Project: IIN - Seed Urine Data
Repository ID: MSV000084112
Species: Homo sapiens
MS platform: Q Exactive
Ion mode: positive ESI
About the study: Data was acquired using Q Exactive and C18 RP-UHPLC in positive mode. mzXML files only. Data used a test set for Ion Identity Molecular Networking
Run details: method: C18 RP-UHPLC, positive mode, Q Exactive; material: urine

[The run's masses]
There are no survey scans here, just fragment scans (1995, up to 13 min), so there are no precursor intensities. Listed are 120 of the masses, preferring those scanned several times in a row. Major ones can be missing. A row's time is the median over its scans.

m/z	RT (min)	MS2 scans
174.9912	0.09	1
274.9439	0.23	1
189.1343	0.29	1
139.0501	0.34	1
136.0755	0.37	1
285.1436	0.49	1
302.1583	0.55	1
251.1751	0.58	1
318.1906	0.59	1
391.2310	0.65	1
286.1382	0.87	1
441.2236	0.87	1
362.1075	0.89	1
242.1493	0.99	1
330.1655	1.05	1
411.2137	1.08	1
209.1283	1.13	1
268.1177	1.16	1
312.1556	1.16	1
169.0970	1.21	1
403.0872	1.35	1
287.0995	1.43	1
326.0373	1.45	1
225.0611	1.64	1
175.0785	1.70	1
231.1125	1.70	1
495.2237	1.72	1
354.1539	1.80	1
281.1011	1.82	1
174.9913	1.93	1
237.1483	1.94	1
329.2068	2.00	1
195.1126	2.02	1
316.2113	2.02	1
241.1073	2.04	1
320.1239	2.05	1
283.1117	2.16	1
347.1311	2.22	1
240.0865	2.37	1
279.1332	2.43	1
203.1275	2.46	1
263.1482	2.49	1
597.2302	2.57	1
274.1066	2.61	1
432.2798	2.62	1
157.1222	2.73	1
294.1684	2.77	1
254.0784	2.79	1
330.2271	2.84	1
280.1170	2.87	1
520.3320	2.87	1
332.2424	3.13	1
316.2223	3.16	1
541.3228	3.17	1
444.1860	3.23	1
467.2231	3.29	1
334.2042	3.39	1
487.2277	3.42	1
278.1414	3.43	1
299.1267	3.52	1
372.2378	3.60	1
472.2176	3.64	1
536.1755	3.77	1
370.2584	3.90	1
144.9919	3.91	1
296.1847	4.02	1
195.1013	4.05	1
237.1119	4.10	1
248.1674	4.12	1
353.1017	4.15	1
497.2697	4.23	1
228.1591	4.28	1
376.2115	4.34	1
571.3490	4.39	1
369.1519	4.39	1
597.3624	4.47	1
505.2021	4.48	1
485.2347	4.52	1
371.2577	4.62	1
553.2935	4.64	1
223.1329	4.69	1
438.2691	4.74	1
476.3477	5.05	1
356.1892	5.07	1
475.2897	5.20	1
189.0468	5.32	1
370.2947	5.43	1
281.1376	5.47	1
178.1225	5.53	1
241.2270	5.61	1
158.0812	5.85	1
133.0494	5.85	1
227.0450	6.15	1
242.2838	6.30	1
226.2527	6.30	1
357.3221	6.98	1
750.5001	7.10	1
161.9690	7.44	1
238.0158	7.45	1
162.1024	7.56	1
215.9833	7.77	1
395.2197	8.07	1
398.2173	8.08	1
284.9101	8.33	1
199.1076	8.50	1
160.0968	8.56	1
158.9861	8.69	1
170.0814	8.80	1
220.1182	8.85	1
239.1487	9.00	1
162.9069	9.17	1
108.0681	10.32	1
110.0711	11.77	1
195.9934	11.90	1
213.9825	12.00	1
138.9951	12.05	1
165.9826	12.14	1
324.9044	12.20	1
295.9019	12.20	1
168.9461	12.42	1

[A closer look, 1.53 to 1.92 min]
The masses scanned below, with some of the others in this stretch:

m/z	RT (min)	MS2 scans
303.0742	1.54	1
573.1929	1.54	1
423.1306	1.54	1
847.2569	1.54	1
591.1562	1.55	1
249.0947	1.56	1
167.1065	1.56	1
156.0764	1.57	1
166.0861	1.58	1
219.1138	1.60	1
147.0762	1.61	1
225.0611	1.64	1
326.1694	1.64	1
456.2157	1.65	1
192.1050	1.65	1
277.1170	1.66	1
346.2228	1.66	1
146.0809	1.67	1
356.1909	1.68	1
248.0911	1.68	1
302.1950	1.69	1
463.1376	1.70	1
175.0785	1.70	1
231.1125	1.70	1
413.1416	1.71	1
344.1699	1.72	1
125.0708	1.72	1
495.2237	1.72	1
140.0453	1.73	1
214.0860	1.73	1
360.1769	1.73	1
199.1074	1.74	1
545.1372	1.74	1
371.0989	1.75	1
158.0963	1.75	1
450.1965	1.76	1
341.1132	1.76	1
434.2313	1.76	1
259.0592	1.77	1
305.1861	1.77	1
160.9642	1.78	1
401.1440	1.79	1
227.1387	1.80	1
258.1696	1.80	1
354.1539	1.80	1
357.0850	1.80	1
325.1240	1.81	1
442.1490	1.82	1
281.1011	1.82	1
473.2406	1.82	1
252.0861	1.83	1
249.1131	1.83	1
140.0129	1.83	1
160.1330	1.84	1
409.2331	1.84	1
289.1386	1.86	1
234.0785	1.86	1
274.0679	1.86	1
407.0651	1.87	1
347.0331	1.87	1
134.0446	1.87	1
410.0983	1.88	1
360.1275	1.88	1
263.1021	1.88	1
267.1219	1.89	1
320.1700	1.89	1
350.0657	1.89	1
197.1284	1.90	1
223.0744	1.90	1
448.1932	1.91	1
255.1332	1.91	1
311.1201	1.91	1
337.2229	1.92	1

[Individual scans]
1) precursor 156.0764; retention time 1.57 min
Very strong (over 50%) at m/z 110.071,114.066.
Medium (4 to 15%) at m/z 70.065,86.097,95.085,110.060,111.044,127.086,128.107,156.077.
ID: Likely formula C6H9N3O2 ([M+H]+, ion C6H10N3O2+).
Possible structures for C6H9N3O2 [M+H]+ (probability): histidine, NC(Cc1c[nH]cn1)C(=O)O, p=48% | none of these, p=52%
Peak formulas, by exact mass: 70.065 = C4H8N+ loss of C2H2N2O2 | 110.071 = C5H8N3+ loss of CH2O2 | 114.066 = C4H8N3O+ loss of C2H2O | 156.077 = C6H10N3O2+ (precursor)

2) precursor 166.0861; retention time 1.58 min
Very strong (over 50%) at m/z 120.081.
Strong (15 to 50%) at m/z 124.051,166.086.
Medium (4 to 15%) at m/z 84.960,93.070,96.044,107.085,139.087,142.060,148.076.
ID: Likely formula C9H11NO2 ([M+H]+, ion C9H12NO2+).
Possible structures for C9H11NO2 [M+H]+ (probability): Phenylalanine, NC(Cc1ccccc1)C(=O)O, p=21% | none of these, p=79%
Peak formulas, by exact mass: 93.070 = C7H9+ loss of C2H3NO2 | 96.044 = C5H6NO+ loss of C4H6O | 107.085 = C8H11+ loss of CHNO2 | 120.081 = C8H10N+ loss of CH2O2 | 148.076 = C9H10NO+ loss of H2O | 166.086 = C9H12NO2+ (precursor)

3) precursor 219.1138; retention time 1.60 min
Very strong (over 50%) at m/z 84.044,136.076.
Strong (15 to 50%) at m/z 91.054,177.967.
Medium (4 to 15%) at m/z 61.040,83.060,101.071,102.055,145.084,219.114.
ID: Likely formula C12H14N2O2 ([M+H]+, ion C12H15N2O2+).
Peak formulas, by exact mass: 83.060 = C4H7N2+ | 84.044 = C4H6NO+ | 91.054 = C7H7+ | 101.071 = C4H9N2O+ | 102.055 = C4H8NO2+ | 136.076 = C8H10NO+ loss of C4H5NO | 219.114 = C12H15N2O2+ (precursor)

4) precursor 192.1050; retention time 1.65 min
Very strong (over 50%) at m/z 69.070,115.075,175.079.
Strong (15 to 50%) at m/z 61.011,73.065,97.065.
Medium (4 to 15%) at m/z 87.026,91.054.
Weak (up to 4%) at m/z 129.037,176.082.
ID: The ion is C8H18NO2S+.
Peak formulas, by exact mass: 61.011 = C2H5S+ | 69.070 = C5H9+ | 73.065 = C4H9O+ | 87.026 = C4H7S+ | 91.054 = C7H7+ | 97.065 = C6H9O+ | 115.075 = C6H11O2+ loss of C2H7NS | 175.079 = C8H15O2S+ loss of NH3

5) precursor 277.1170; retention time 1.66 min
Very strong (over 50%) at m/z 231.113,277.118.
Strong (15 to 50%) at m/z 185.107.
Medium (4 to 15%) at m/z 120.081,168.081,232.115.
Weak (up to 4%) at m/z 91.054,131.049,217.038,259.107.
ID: Likely formula C14H16N2O4 ([M+H]+, ion C14H17N2O4+).
Possible structures for C14H16N2O4 [M+H]+ (probability): N#CCCC(NC(Cc1ccccc1)C(=O)O)C(=O)O (in silico), p=16% | none of these, p=84%
Peak formulas, by exact mass: 120.081 = C8H10N+ | 168.081 = C12H10N+ | 185.107 = C12H13N2+ loss of C2H4O4 | 231.113 = C13H15N2O2+ loss of CH2O2 | 277.118 = C14H17N2O4+ (precursor)

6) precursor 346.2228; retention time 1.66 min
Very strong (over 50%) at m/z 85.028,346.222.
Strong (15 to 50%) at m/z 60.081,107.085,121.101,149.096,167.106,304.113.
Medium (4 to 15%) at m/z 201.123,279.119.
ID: CAR 10:1;O2, C17H31NO6, [M+H]+; acylcarnitine by its class-specific fragments. The places of the oxygens and of any double bond are not determined.
Peak formulas, by exact mass: 60.081 = C3H10N+ | 85.028 = C4H5O2+ | 107.085 = C8H11+ | 121.101 = C9H13+ | 149.096 = C10H13O+ | 167.106 = C10H15O2+ | 346.222 = C17H32NO6+ (precursor)

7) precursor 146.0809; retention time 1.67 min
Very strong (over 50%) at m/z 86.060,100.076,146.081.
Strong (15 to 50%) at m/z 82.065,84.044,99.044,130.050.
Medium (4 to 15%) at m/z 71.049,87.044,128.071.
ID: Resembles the [M+H]+ spectrum of 3-hydroxybutyroyl 5-aminovaleric acid (CC(O)CC(=O)NCCCCC(=O)O, m/z 204.1230); the precursor differs by -C3H6O. So [M+H]+ of C6H11NO3. The link is tentative.
Peak formulas, by exact mass: 82.065 = C5H8N+ loss of CH2O2 + H2O | 86.060 = C4H8NO+ loss of C2H4O2 | 87.044 = C4H7O2+ loss of C2H5NO | 100.076 = C5H10NO+ loss of CH2O2 | 128.071 = C6H10NO2+ loss of H2O | 130.050 = C5H8NO3+ loss of CH4 | 146.081 = C6H12NO3+ (precursor)

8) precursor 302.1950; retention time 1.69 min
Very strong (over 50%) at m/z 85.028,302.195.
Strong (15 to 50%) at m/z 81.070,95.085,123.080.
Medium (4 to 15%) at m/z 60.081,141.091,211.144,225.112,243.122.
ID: Fragments are those of a acylcarnitine. Mass fits CAR 8:1;O, C15H27NO5, as [M+H]+. Only the carbons, unsaturation and extra oxygens of the chain are known.
Peak formulas, by exact mass: 60.081 = C3H10N+ | 81.070 = C6H9+ | 85.028 = C4H5O2+ | 95.085 = C7H11+ | 123.080 = C8H11O+ | 141.091 = C8H13O2+ | 225.112 = C12H17O4+ | 243.122 = C12H19O5+ loss of C3H9N | 302.195 = C15H28NO5+ (precursor)

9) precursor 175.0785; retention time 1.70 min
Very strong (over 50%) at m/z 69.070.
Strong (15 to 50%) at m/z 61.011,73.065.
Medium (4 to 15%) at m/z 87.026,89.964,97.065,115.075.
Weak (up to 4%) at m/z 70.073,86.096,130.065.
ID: The ion is C8H15O2S+.
Peak formulas, by exact mass: 61.011 = C2H5S+ | 69.070 = C5H9+ | 73.065 = C4H9O+ | 87.026 = C4H7S+ loss of C4H8O2 | 97.065 = C6H9O+ loss of C2H6OS | 115.075 = C6H11O2+ loss of C2H4S

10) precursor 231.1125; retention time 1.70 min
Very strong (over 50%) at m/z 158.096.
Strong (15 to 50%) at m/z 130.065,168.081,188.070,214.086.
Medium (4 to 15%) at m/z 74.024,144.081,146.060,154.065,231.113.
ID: Tetrahydroharman-3-carboxylic acid, C13H14N2O2, [M+H]+, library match (level 2). SMILES CC1NC(C(=O)O)Cc2c1[nH]c1ccccc21 A positional isomer or stereoisomer could give the same spectrum.
Peak formulas, by exact mass: 74.024 = C2H4NO2+ | 130.065 = C9H8N+ indolylmethyl (quinolinium) | 144.081 = C10H10N+ loss of C3H5NO2 | 146.060 = C9H8NO+ loss of C4H7NO | 154.065 = C11H8N+ loss of C2H7NO2 | 158.096 = C11H12N+ loss of C2H3NO2 | 168.081 = C12H10N+ loss of CH5NO2 | 188.070 = C11H10NO2+ loss of C2H5N | 214.086 = C13H12NO2+ loss of NH3 | 231.113 = C13H15N2O2+ (precursor)

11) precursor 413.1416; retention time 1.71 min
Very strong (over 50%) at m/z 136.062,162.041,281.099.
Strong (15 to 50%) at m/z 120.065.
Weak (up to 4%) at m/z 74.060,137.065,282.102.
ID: [M+H]+, C15H20N6O8, c12ncnc(NC(=O)NC(C(=O)O)C(C)O)c1ncn2C1OC(CO)C(O)C1O, N6-Threonylcarbamoyladenosine [level 2].
Peak formulas, by exact mass: 74.060 = C3H8NO+ | 120.065 = C4H10NO3+ (*NC(C(=O)O)C(C)O) | 136.062 = C5H6N5+ protonated adenine | 162.041 = C6H4N5O+ | 281.099 = C10H13N6O4+ (*n1cnc2c(NC(=O)NC(C(=O)O)C(C)O)ncnc21)

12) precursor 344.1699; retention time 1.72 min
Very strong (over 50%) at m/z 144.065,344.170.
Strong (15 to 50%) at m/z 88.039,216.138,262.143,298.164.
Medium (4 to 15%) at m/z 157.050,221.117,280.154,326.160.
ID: Likely formula C16H25NO7 ([M+H]+, ion C16H26NO7+).
Peak formulas, by exact mass: 88.039 = C3H6NO2+ | 144.065 = C6H10NO3+ | 157.050 = C7H9O4+ | 216.138 = C14H18NO+ | 221.117 = C13H17O3+ | 262.143 = C15H20NO3+ | 280.154 = C15H22NO4+ loss of CH2O2 + H2O | 298.164 = C15H24NO5+ loss of CH2O2 | 326.160 = C16H24NO6+ loss of H2O | 344.170 = C16H26NO7+ (precursor)

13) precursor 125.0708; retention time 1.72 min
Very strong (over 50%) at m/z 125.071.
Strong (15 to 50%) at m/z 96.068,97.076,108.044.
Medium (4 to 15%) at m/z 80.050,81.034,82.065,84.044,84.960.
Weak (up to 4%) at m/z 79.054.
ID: Likely formula C6H8N2O ([M+H]+, ion C6H9N2O+).
Peak formulas, by exact mass: 80.050 = C5H6N+ loss of CH3NO | 81.034 = C5H5O+ loss of CH4N2 | 82.065 = C5H8N+ loss of HNCO | 84.044 = C4H6NO+ loss of C2H3N | 97.076 = C5H9N2+ loss of CO | 108.044 = C6H6NO+ loss of NH3 | 125.071 = C6H9N2O+ (precursor)

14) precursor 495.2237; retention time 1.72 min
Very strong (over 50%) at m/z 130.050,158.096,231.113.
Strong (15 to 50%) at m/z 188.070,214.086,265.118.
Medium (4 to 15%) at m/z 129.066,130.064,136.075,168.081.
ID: Small ions: 158.096 C11H12N+, 130.064 C9H8N+, 130.050 C5H8NO3+, 129.066 C5H9N2O2+. Tentative formulas, best first: C26H31N4O6+ 0.09.

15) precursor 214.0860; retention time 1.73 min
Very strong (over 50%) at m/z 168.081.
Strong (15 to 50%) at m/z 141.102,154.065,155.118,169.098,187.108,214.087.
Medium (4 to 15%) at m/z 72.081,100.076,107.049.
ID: Comes out with scan 10, and together they fit one molecule, C13H14N2O2, as [M+H]+ there and [M+H-NH3]+ here. So this ion is probably C13H12NO2+.
Peak formulas, by exact mass: 107.049 = C7H7O+ | 154.065 = C11H8N+ loss of C2H4O2 | 168.081 = C12H10N+ loss of CH2O2 | 214.087 = C13H12NO2+ (precursor)

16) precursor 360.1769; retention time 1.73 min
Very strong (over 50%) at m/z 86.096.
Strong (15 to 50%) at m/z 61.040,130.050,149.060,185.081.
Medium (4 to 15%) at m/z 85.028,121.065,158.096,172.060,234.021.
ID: Likely formula C15H25N3O7 ([M+H]+, ion C15H26N3O7+).
Possible structures for C15H25N3O7 [M+H]+ (probability): CC(=O)NC(CCC(=O)NC(CC(C)C)C(=O)NCC(=O)O)C(=O)O (in silico), p=12% | none of these, p=88%
Peak formulas, by exact mass: 85.028 = C4H5O2+ | 86.096 = C5H12N+ | 121.065 = C8H9O+ | 130.050 = C5H8NO3+ | 149.060 = C9H9O2+ | 158.096 = C11H12N+ | 172.060 = C7H10NO4+ | 185.081 = C9H13O4+

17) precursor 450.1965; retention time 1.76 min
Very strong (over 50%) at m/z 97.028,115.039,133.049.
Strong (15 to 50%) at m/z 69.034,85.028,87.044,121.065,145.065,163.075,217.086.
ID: osmanthuside H, OCC1(O)COC(OCC2OC(OCCc3ccc(O)cc3)C(O)C(O)C2O)C1O or a close isomer (C19H28O11, [M+NH4]+).
Peak formulas, by exact mass: 69.034 = C4H5O+ | 85.028 = C4H5O2+ | 87.044 = C4H7O2+ | 97.028 = C5H5O2+ | 115.039 = C5H7O3+ | 121.065 = C8H9O+ | 133.049 = C5H9O4+ | 145.065 = C10H9O+ | 163.075 = C10H11O2+ | 217.086 = C13H13O3+

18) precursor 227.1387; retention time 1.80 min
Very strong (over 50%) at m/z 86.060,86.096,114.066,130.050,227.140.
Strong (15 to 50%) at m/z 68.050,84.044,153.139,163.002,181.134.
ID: The ion is C11H19N2O3+.
Peak formulas, by exact mass: 68.050 = C4H6N+ | 84.044 = C4H6NO+ | 86.060 = C4H8NO+ | 86.096 = C5H12N+ | 130.050 = C5H8NO3+ loss of C6H11N | 153.139 = C9H17N2+ loss of C2H2O3 | 181.134 = C10H17N2O+ loss of CH2O2 | 227.140 = C11H19N2O3+ (precursor)

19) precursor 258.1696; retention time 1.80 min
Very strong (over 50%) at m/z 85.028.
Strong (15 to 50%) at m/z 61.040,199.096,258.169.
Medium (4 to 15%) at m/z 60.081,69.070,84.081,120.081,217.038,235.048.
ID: acylcarnitine; CAR 6:1; C13H23NO4; [M+H]+. Double-bond position and branching are not determined.
Peak formulas, by exact mass: 60.081 = C3H10N+ | 69.070 = C5H9+ | 84.081 = C5H10N+ | 85.028 = C4H5O2+ | 120.081 = C8H10N+ | 199.096 = C10H15O4+ loss of C3H9N | 258.169 = C13H24NO4+ (precursor)

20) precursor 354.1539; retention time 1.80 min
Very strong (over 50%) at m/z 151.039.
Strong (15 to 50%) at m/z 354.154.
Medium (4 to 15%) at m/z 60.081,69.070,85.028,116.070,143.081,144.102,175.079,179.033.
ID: The ion is C17H24NO7+.
Peak formulas, by exact mass: 60.081 = C3H10N+ | 69.070 = C5H9+ | 85.028 = C4H5O2+ | 116.070 = C5H10NO2+ | 144.102 = C7H14NO2+ | 151.039 = C8H7O3+ | 179.033 = C9H7O4+ | 354.154 = C17H24NO7+ (precursor)

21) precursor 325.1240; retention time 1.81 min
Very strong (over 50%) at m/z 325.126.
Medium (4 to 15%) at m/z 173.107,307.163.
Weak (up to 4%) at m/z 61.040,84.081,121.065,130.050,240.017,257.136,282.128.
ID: Small ions: 130.050 C5H8NO3+, 121.065 C8H9O+, 84.081 C5H10N+.

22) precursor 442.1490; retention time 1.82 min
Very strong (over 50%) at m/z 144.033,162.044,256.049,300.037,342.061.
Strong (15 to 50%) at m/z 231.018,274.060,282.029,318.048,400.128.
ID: Unassigned.

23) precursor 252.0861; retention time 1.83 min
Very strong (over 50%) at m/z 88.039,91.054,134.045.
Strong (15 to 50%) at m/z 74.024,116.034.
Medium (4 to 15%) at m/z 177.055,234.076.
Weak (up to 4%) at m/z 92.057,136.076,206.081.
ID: Level 2: Phenylacetylaspartic acid | C12H13NO5 | [M+H]+ | O=C(O)CC(NC(=O)Cc1ccccc1)C(=O)O A positional isomer or stereoisomer could give the same spectrum.
Peak formulas, by exact mass: 74.024 = C2H4NO2+ | 88.039 = C3H6NO2+ | 91.054 = C7H7+ benzyl/tropylium | 116.034 = C4H6NO3+ | 134.045 = C4H8NO4+ (*NC(CC(=O)O)C(=O)O) | 136.076 = C8H10NO+ (*NC(=O)Cc1ccccc1) | 206.081 = C11H12NO3+ loss of CH2O2 | 234.076 = C12H12NO4+ loss of H2O

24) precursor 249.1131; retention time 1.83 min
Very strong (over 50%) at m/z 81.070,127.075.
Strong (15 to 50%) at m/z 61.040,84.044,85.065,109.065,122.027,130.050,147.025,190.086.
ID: Small ions: 127.075 C7H11O2+, 109.065 C7H9O+, 85.065 C5H9O+, 84.044 C4H6NO+, 81.070 C6H9+. Possible markers: 84.044 (glutamate or glutamine fragment).

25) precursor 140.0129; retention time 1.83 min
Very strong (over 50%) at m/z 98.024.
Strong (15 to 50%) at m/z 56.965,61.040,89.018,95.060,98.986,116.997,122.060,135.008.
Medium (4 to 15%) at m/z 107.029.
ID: Unassigned.

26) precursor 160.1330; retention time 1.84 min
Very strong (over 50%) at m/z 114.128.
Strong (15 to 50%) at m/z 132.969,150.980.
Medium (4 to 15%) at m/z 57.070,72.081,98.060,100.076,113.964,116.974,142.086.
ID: The ion is C8H18NO2+.
Peak formulas, by exact mass: 57.070 = C4H9+ | 72.081 = C4H10N+ loss of C4H8O2 | 98.060 = C5H8NO+ | 100.076 = C5H10NO+ loss of C3H8O | 114.128 = C7H16N+ loss of CH2O2

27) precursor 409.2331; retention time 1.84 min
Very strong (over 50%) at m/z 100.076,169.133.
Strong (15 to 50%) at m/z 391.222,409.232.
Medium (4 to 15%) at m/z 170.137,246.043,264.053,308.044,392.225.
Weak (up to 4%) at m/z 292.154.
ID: Precursor loses H2O to 391.222. Tentative formulas, best first: C21H33N2O6+ 0.80. Top candidate: [M+H]+ of C21H32N2O6. If C21H33N2O6+: peaks explained: 391.222 C21H31N2O5+, 169.133 C9H17N2O+, 100.076 C5H10NO+.

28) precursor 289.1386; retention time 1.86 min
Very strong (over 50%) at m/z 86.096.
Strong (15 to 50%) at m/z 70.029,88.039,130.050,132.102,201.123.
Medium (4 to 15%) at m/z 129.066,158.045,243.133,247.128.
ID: Likely formula C12H20N2O6 ([M+H]+, ion C12H21N2O6+).
Peak formulas, by exact mass: 70.029 = C3H4NO+ | 86.096 = C5H12N+ | 88.039 = C3H6NO2+ | 129.066 = C5H9N2O2+ | 130.050 = C5H8NO3+ | 132.102 = C6H14NO2+ | 158.045 = C6H8NO4+ | 201.123 = C9H17N2O3+ loss of C3H4O3 | 243.133 = C11H19N2O4+ loss of CH2O2 | 247.128 = C10H19N2O5+ loss of C2H2O

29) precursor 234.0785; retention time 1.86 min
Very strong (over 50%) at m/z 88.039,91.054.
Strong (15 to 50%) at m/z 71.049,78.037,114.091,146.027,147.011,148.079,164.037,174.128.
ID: Likely formula C9H15NO4S ([M+H]+, ion C9H16NO4S+). This scan alone may not settle the call.
Possible structures for C9H15NO4S [M+H]+ (probability): CC(C)C(=O)NCCSC(=O)CC(=O)O, p=23% | CCCC(=O)NCCSC(=O)CC(=O)O (in silico), p=3% | none of these, p=74%
Peak formulas, by exact mass: 71.049 = C4H7O+ | 78.037 = C2H8NS+ | 88.039 = C3H6NO2+ | 91.054 = C7H7+ | 114.091 = C6H12NO+ | 146.027 = C5H8NO2S+ loss of C4H8O2 | 147.011 = C5H7O3S+ loss of C4H9NO | 148.079 = C6H14NOS+ loss of C3H2O3 | 164.037 = C5H10NO3S+ loss of C4H6O

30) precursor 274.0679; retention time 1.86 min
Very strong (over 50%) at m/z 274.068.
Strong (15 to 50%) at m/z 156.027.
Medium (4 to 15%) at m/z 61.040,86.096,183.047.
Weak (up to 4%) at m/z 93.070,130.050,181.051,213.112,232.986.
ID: Appears at about the same time as scan 23, and the two masses fit one molecule, C12H13NO5, as [M+H]+ there and [M+Na]+ here. Likely Phenylacetylaspartic acid, O=C(O)CC(NC(=O)Cc1ccccc1)C(=O)O (C12H13NO5, [M+Na]+). Another ion of the same compound would help confirm this.
Peak formulas, by exact mass: 93.070 = C7H9+ (*Cc1ccccc1) | 130.050 = C5H8NO3+ | 156.027 = C4H7NNaO4+ | 274.068 = C12H13NNaO5+ (precursor)

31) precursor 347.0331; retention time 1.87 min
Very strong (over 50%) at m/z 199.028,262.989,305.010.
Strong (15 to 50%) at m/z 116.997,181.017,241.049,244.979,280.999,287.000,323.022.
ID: Unknown.

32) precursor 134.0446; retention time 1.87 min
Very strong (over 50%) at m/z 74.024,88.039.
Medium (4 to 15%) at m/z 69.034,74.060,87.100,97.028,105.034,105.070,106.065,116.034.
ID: Best structure, with high confidence: Aspartic acid, NC(CC(=O)O)C(=O)O (C4H7NO4, [M+H]+).
Possible structures for C4H7NO4 [M+H]+ (probability): Aspartic acid, NC(CC(=O)O)C(=O)O, p=92% | none of these, p=8%
Peak formulas, by exact mass: 74.024 = C2H4NO2+ loss of C2H4O2 | 88.039 = C3H6NO2+ loss of CH2O2 | 116.034 = C4H6NO3+ loss of H2O

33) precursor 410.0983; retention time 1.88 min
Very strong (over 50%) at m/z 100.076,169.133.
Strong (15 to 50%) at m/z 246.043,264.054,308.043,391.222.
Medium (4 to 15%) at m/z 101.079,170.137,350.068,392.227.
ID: Small ions: 169.133 C9H17N2O+, 100.076 C5H10NO+. Tentative formulas, best first: C17H17FN3O8+ 0.09.

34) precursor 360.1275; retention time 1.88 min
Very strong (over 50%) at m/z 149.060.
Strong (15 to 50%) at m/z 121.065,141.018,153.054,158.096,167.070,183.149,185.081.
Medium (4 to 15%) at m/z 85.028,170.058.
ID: The ion is C15H22NO9+. Likely class: Organooxygen compounds.
Peak formulas, by exact mass: 85.028 = C4H5O2+ | 121.065 = C8H9O+ | 141.018 = C6H5O4+ | 149.060 = C9H9O2+ | 153.054 = C8H9O3+ | 158.096 = C11H12N+ | 167.070 = C9H11O3+ | 170.058 = C8H10O4+• | 185.081 = C9H13O4+

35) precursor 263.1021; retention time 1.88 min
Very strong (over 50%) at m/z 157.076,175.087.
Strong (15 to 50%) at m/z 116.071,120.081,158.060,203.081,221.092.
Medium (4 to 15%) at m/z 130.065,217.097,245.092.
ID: The ion is C13H15N2O4+.
Peak formulas, by exact mass: 116.071 = C5H10NO2+ | 120.081 = C8H10N+ | 130.065 = C9H8N+ | 157.076 = C10H9N2+ | 158.060 = C10H8NO+ | 175.087 = C10H11N2O+ loss of C3H4O3 | 203.081 = C11H11N2O2+ loss of C2H4O2 | 217.097 = C12H13N2O2+ loss of CH2O2 | 221.092 = C11H13N2O3+ loss of C2H2O | 245.092 = C13H13N2O3+ loss of H2O

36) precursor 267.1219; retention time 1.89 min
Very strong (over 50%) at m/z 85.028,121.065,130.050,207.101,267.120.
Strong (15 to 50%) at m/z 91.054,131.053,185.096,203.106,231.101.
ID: Precursor loses 2 H2O to 231.101, C2H4O2 to 207.101, CH2O2 + H2O to 203.106, C6H10O4 to 121.065. Small ions: 130.050 C5H8NO3+, 121.065 C8H9O+, 91.054 C7H7+, 85.028 C4H5O2+. Possible markers: 91.054 (benzyl or tropylium).

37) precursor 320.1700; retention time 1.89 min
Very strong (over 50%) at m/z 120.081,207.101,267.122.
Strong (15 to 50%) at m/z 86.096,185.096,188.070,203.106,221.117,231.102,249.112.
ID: Tentative formulas, best first: C14H26NO7+ 0.77. If C14H26NO7+: fragment formulas: 267.122 C14H19O5+, 249.112 C14H17O4+, 231.102 C14H15O3+, 221.117 C13H17O3+, 207.101 C12H15O3+, 203.106 C13H15O2+, 188.070 C11H10NO2+, 185.096 C13H13O+.

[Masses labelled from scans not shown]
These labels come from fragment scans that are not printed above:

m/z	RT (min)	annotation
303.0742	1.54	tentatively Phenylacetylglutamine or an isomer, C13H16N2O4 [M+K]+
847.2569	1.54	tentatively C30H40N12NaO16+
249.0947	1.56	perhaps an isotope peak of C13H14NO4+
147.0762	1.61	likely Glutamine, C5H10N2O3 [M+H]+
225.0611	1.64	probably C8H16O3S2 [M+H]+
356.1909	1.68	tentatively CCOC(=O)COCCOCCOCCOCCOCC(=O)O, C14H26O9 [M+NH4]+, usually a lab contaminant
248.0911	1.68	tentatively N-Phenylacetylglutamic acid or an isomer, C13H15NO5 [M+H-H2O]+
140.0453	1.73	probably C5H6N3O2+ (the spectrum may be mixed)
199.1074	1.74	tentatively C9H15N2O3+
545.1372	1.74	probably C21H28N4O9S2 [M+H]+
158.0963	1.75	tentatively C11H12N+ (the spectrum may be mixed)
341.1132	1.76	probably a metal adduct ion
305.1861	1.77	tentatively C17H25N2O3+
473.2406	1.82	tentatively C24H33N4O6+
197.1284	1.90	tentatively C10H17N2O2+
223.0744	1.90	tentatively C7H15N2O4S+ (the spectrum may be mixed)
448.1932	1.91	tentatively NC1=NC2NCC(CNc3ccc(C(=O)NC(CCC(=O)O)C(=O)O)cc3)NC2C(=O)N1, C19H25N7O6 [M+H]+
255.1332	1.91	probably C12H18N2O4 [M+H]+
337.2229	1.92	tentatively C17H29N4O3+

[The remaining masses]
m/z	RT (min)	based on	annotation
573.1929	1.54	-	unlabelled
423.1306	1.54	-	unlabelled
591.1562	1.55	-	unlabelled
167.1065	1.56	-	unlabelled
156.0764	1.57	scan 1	probably C6H9N3O2 [M+H]+
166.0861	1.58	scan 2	probably C9H11NO2 [M+H]+
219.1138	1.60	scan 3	probably C12H14N2O2 [M+H]+
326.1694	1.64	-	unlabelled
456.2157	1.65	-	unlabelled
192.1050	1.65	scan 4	C8H18NO2S+
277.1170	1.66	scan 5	probably C14H16N2O4 [M+H]+
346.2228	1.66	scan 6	CAR 10:1;O2, C17H31NO6 [M+H]+
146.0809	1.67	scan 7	probably C6H11NO3 [M+H]+
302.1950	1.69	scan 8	CAR 8:1;O, C15H27NO5 [M+H]+
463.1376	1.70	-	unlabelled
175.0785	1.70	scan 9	C8H15O2S+
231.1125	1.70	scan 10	putatively Tetrahydroharman-3-carboxylic acid, C13H14N2O2 [M+H]+
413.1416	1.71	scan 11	putatively N6-Threonylcarbamoyladenosine, C15H20N6O8 [M+H]+
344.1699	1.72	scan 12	probably C16H25NO7 [M+H]+
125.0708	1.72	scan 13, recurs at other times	probably C6H8N2O [M+H]+ (perhaps background, or a peak's tail)
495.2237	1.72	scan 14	unlabelled
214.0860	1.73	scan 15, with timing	probably [M+H-NH3]+ of the molecule that gives 231.1125 (putatively Tetrahydroharman-3-carboxylic acid)
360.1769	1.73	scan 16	probably C15H25N3O7 [M+H]+
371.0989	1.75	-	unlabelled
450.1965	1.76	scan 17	osmanthuside H or an isomer, C19H28O11 [M+NH4]+
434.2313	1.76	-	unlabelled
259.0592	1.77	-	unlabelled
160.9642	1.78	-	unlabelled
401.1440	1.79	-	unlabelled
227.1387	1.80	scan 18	C11H19N2O3+
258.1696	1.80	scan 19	CAR 6:1, C13H23NO4 [M+H]+
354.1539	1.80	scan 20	C17H24NO7+
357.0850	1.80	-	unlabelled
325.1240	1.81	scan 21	unlabelled
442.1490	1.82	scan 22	unlabelled
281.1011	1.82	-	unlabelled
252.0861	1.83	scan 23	putatively Phenylacetylaspartic acid, C12H13NO5 [M+H]+
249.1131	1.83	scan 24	unlabelled
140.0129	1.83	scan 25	unlabelled
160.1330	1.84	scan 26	C8H18NO2+
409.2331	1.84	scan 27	unlabelled
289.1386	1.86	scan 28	probably C12H20N2O6 [M+H]+
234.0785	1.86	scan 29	probably C9H15NO4S [M+H]+
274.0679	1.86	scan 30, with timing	probably [M+Na]+ of the molecule that gives 252.0861 (putatively Phenylacetylaspartic acid)
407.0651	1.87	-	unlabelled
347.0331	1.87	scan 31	unlabelled
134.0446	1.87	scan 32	Aspartic acid, C4H7NO4 [M+H]+
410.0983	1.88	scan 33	unlabelled
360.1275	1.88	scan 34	C15H22NO9+
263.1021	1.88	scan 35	C13H15N2O4+
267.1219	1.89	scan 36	unlabelled
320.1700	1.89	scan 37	unlabelled
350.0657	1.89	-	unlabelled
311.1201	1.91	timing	probably [M+Na]+ of the molecule that gives 289.1386 (C12H20N2O6)

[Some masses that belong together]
- At 1.70 min, 2 masses probably come from one molecule, putatively Tetrahydroharman-3-carboxylic acid (C13H14N2O2): 231.1125 [M+H]+ and 214.0860 [M+H-NH3]+.
- At 1.83 min, 2 masses probably come from one molecule, putatively Phenylacetylaspartic acid (C12H13NO5): 252.0861 [M+H]+ and 274.0679 [M+Na]+.
- At 1.86 min, 2 masses probably come from one molecule, C12H20N2O6: 289.1386 [M+H]+ and 311.1201 [M+Na]+.